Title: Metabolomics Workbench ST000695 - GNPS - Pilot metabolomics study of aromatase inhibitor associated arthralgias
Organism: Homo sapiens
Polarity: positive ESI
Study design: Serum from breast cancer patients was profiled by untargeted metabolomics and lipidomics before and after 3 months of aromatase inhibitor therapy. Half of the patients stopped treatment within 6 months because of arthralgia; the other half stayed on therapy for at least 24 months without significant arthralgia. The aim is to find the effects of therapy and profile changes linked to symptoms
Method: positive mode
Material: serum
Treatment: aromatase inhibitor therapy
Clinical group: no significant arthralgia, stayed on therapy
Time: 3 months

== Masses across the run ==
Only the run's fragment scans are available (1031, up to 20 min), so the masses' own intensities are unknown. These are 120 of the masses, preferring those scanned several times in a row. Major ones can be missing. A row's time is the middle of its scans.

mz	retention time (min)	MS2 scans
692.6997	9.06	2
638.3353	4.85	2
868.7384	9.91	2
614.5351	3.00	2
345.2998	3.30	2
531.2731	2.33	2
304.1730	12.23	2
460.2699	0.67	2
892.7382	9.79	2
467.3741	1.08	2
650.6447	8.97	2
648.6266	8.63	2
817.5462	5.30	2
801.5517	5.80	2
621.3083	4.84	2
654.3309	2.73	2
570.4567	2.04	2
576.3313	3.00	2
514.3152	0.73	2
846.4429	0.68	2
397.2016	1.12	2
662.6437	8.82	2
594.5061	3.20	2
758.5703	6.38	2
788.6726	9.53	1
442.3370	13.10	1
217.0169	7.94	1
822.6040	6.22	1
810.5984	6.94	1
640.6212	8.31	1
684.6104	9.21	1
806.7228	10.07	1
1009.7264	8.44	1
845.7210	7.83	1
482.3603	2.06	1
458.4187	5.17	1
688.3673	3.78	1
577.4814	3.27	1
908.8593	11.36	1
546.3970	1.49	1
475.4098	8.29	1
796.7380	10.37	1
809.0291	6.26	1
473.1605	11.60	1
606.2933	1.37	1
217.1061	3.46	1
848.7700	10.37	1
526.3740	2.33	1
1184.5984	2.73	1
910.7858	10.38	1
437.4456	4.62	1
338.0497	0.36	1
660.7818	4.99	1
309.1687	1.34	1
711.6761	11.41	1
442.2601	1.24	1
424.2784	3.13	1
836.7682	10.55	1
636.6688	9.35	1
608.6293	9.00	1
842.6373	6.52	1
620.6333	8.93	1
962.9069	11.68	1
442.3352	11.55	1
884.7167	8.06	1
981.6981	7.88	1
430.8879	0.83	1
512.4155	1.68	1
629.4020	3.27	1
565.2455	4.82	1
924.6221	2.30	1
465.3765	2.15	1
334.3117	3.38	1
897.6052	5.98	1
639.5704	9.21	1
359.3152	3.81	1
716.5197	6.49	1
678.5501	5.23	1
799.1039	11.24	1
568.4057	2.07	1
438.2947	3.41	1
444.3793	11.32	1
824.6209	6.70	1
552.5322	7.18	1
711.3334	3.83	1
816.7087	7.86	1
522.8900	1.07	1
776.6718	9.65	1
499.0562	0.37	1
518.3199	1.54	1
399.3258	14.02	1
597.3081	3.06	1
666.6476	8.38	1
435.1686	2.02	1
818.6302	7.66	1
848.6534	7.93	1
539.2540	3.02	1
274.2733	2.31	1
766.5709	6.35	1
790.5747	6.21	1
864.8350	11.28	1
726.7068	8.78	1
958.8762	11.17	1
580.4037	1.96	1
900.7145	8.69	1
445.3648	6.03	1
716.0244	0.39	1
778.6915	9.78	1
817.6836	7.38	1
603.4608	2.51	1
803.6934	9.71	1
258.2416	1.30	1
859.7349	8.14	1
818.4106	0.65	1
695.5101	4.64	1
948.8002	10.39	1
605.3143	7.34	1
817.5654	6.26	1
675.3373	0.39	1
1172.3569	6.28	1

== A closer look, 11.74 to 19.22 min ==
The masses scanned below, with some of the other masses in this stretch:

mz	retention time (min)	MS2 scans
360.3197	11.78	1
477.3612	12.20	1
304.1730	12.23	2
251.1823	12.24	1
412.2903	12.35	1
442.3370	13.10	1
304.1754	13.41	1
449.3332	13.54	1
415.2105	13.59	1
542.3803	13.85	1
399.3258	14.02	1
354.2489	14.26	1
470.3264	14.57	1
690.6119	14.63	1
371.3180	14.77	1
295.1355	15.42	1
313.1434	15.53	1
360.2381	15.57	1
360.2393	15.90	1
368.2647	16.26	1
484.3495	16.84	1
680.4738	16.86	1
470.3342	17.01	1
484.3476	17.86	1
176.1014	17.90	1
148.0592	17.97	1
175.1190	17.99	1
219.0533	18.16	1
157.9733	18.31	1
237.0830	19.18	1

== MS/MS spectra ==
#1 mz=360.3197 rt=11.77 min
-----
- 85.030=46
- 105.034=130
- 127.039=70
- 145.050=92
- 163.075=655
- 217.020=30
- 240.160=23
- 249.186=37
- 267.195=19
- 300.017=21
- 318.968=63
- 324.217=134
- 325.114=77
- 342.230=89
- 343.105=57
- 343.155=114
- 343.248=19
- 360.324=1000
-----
Tentative composition C22H43NNaO+. This ion alone may not settle the call.

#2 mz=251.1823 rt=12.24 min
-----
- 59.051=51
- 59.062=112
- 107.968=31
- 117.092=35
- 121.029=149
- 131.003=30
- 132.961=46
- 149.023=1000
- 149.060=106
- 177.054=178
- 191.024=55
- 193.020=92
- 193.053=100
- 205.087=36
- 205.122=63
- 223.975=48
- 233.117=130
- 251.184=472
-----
Tentative composition C12H27O5+. The call may need more than this one scan. Some main peaks are unassigned, so the spectrum may be mixed.

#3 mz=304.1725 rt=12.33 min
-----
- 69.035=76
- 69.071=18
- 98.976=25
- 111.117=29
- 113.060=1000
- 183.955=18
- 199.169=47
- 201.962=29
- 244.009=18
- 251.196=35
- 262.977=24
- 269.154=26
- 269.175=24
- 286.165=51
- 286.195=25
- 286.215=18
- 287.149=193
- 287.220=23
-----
[M+NH4]+ of C14H22O6; best candidate, uncertain: C=C(C)C(=O)OCCOCCOCCOC(=O)C(=C)C. Confidence 0.66. Class: Carboxylic acids and derivatives.
Assigned peaks: 287.149: C14H23O6+ (loss of NH3); 286.165: C14H24NO5+ (loss of H2O); 199.169: C12H23O2+; 113.060: C6H9O2+; 69.035: C4H5O+
Structure candidates for C14H22O6 [M+NH4]+, most likely first: C=C(C)C(=O)OCCOCCOCCOC(=O)C(=C)C (66%); not listed (34%)

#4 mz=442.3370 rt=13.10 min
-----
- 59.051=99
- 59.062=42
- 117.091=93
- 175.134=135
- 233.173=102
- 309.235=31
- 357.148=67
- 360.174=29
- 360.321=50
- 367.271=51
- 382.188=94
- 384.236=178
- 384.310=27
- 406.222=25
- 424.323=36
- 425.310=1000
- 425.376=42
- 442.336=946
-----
[M+NH4]+ of C21H44O8; best candidate, uncertain: PPG (7), CC(O)COC(C)COC(C)COC(C)COC(C)COC(C)COC(C)CO. Confidence 0.66. Class: Organooxygen compounds. A better scan would help confirm this.
Assigned peaks: 442.336: C21H48NO8+ (precursor); 425.310: C21H45O8+ (loss of NH3); 367.271: C18H39O7+ (loss of C3H9NO); 175.134: C9H19O3+; 117.091: C6H13O2+
Structure candidates for C21H44O8 [M+NH4]+, most likely first: PPG (7), CC(O)COC(C)COC(C)COC(C)COC(C)COC(C)COC(C)CO (66%); not listed (34%)

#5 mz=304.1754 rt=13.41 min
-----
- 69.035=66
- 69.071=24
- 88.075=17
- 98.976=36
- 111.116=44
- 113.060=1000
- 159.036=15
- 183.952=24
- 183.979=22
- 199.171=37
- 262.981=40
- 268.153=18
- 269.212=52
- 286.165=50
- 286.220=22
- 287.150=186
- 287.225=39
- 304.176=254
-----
Composition C14H26NO6+; not identified further. Confidence 1.00. Class: Carboxylic acids and derivatives.
Assigned peaks: 304.176: C14H26NO6+ (precursor); 287.150: C14H23O6+ (loss of NH3); 286.165: C14H24NO5+ (loss of H2O); 113.060: C6H9O2+; 111.116: C8H15+; 69.035: C4H5O+

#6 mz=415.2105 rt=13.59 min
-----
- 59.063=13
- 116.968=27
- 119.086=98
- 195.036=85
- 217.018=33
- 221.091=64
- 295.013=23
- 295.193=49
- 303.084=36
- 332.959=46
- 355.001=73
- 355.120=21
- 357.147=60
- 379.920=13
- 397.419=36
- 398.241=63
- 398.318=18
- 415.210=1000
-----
Fragments with one fitting formula: 119.086 C9H11+. No formula scored well. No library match.

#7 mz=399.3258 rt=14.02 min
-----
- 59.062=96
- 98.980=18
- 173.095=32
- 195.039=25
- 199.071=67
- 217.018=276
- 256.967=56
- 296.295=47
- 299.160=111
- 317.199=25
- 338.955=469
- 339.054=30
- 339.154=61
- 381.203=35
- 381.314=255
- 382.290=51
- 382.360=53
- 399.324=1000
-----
Tentative composition C27H43O2+. The call may need more than this one scan.

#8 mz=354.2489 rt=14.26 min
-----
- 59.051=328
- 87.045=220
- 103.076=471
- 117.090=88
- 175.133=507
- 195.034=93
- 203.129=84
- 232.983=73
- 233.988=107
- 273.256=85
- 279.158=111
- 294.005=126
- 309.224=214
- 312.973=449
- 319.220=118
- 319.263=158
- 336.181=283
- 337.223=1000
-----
Precursor loses NH3 to 337.223. Fragments with one fitting formula: 87.045 C4H7O2+. Formula candidates: C16H36NO7+, score 0.27. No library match.

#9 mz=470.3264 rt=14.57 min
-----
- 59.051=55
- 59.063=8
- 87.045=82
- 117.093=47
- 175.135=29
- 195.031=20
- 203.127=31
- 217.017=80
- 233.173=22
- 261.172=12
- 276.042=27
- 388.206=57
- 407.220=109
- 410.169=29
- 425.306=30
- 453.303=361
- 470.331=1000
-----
Precursor loses NH3 to 453.303. Fragments with one fitting formula: 87.045 C4H7O2+. No formula scored well. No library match.

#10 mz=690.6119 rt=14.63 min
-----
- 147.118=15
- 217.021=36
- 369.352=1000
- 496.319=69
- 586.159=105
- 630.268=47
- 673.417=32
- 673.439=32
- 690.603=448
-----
Probably CE 20:4, C47H76O2, as [M+NH4]+. Confidence 0.72.
Assigned peaks: 369.352: C27H45+

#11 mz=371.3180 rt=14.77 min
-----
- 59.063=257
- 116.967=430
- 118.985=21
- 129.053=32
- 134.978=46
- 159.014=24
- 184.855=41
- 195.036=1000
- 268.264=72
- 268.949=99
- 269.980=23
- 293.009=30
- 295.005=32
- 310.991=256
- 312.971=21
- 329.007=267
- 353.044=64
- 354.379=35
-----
Tentative composition C22H43O4+. The call may need more than this one scan. Some main peaks are unassigned, so the spectrum may be mixed.

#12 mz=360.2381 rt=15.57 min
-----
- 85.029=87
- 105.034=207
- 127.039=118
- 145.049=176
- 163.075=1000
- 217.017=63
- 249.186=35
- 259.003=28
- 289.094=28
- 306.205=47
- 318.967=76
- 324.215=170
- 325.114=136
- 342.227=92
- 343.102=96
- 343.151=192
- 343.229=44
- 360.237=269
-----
Formula candidates: C18H34NO6+, score 0.88. The first would be C18H33NO6 as [M+H]+. If C18H34NO6+: assigned ions: 342.227 C18H32NO5+, 324.215 C18H30NO4+, 163.075 C10H11O2+, 145.049 C6H9O4+, 127.039 C6H7O3+, 105.034 C7H5O+, 85.029 C4H5O2+. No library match.

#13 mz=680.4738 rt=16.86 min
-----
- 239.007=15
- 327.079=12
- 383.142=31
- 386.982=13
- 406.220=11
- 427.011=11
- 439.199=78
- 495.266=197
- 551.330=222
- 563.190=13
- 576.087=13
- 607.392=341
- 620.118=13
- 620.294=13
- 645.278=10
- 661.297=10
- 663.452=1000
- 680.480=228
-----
[M+NH4]+ of C42H63O4P; probably Tris(2,4-di-tert-butylphenyl)phosphate, CC(C)(C)c1ccc(OP(=O)(Oc2ccc(C(C)(C)C)cc2C(C)(C)C)Oc2ccc(C(C)(C)C)cc2C(C)(C)C)c(C(C)(C)C)c1 or a near isomer. Confidence 0.78. Class: Organic phosphoric acids and derivatives.
Assigned peaks: 680.480: C42H67NO4P+ (precursor); 663.452: C42H64O4P+ (loss of NH3); 607.392: C38H56O4P+ (loss of C4H11N); 551.330: C34H48O4P+; 495.266: C30H40O4P+
Structure candidates for C42H63O4P [M+NH4]+, most likely first: Tris(2,4-di-tert-butylphenyl)phosphate, CC(C)(C)c1ccc(OP(=O)(Oc2ccc(C(C)(C)C)cc2C(C)(C)C)Oc2ccc(C(C)(C)C)cc2C(C)(C)C)c(C(C)(C)C)c1 (36%); tris(3,5-ditert-butylphenyl) phosphate, CC(C)(C)c1cc(OP(=O)(Oc2cc(C(C)(C)C)cc(C(C)(C)C)c2)Oc2cc(C(C)(C)C)cc(C(C)(C)C)c2)cc(C(C)(C)C)c1 (4%); not listed (60%)

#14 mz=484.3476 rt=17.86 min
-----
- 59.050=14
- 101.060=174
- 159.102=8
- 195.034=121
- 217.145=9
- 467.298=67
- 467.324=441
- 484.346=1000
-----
Precursor loses NH3 to 467.324. Formula candidates: C23H50NO9+, score 0.67. The first would be C23H46O9 as [M+NH4]+. If C23H50NO9+: assigned product ions: 467.324 C23H47O9+, 101.060 C5H9O2+. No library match.

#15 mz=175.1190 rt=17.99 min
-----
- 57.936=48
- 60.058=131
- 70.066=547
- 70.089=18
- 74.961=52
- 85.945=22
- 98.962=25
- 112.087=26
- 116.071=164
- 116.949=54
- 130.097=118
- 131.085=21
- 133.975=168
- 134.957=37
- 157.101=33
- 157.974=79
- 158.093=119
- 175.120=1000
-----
[M+H]+ of C6H14N4O2; a weak lead is Arginine, NC(N)=NCCCC(N)C(=O)O or something close to it. Confidence 0.69. Class: Carboxylic acids and derivatives.
Assigned peaks: 175.120: C6H15N4O2+ (precursor); 158.093: C6H12N3O2+ (loss of NH3); 130.097: C5H12N3O+ (loss of CH3NO); 116.071: C5H10NO2+ (loss of CH5N3); 112.087: C5H10N3+ (loss of CH5NO2); 70.066: C4H8N+
Structure candidates for C6H14N4O2 [M+H]+, most likely first: Arginine, NC(N)=NCCCC(N)C(=O)O (44%); 2-amino-3-(diaminomethylideneamino)pentanoic acid, CCC(N=C(N)N)C(N)C(=O)O (5%); not listed (51%)

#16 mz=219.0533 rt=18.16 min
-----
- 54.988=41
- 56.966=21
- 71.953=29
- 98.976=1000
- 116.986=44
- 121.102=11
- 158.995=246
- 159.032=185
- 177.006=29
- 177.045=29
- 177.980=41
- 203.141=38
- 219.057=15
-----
Reads as metal adduct ion. Confidence 0.60.

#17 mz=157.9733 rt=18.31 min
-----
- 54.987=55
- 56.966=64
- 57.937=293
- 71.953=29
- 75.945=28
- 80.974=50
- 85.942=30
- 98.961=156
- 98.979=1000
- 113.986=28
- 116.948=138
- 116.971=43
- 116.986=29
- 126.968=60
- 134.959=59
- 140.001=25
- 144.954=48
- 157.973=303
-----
Reads as inorganic or metal-containing ion. Confidence 0.80.

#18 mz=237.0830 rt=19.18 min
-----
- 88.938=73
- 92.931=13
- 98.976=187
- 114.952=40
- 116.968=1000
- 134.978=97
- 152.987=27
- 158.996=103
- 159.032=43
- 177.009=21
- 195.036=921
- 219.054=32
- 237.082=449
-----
Reads as inorganic or metal-containing ion. Confidence 0.93.

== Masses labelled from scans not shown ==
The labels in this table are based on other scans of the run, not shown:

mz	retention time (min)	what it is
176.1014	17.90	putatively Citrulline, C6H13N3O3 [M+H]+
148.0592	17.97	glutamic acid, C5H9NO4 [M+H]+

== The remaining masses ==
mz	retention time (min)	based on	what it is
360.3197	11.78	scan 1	tentatively C22H43NNaO+
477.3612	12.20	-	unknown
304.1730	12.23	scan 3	tentatively C=C(C)C(=O)OCCOCCOCCOC(=O)C(=C)C, C14H22O6 [M+NH4]+, usually a lab contaminant
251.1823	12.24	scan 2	tentatively C12H27O5+ (the spectrum may be mixed)
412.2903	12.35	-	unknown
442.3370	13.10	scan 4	tentatively PPG (7), C21H44O8 [M+NH4]+, usually a lab contaminant
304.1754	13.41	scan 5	C14H26NO6+
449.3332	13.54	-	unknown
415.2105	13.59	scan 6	unknown
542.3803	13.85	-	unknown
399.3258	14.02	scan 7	tentatively C27H43O2+
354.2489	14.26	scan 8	unknown
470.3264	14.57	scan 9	unknown
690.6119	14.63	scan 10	likely CE 20:4, C47H76O2 [M+NH4]+
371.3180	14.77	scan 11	tentatively C22H43O4+ (the spectrum may be mixed)
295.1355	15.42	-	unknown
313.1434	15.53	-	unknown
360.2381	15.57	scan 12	unknown
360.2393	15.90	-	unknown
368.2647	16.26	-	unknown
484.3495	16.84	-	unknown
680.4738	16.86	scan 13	likely Tris(2,4-di-tert-butylphenyl)phosphate or an isomer, C42H63O4P [M+NH4]+, usually a lab contaminant
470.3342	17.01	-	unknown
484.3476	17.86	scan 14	unknown
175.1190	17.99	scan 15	tentatively Arginine or an isomer, C6H14N4O2 [M+H]+
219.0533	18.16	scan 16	probably a metal adduct ion
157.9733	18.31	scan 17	probably an inorganic or metal-containing ion
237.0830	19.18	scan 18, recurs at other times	probably an inorganic or metal-containing ion (perhaps background, or a peak's tail)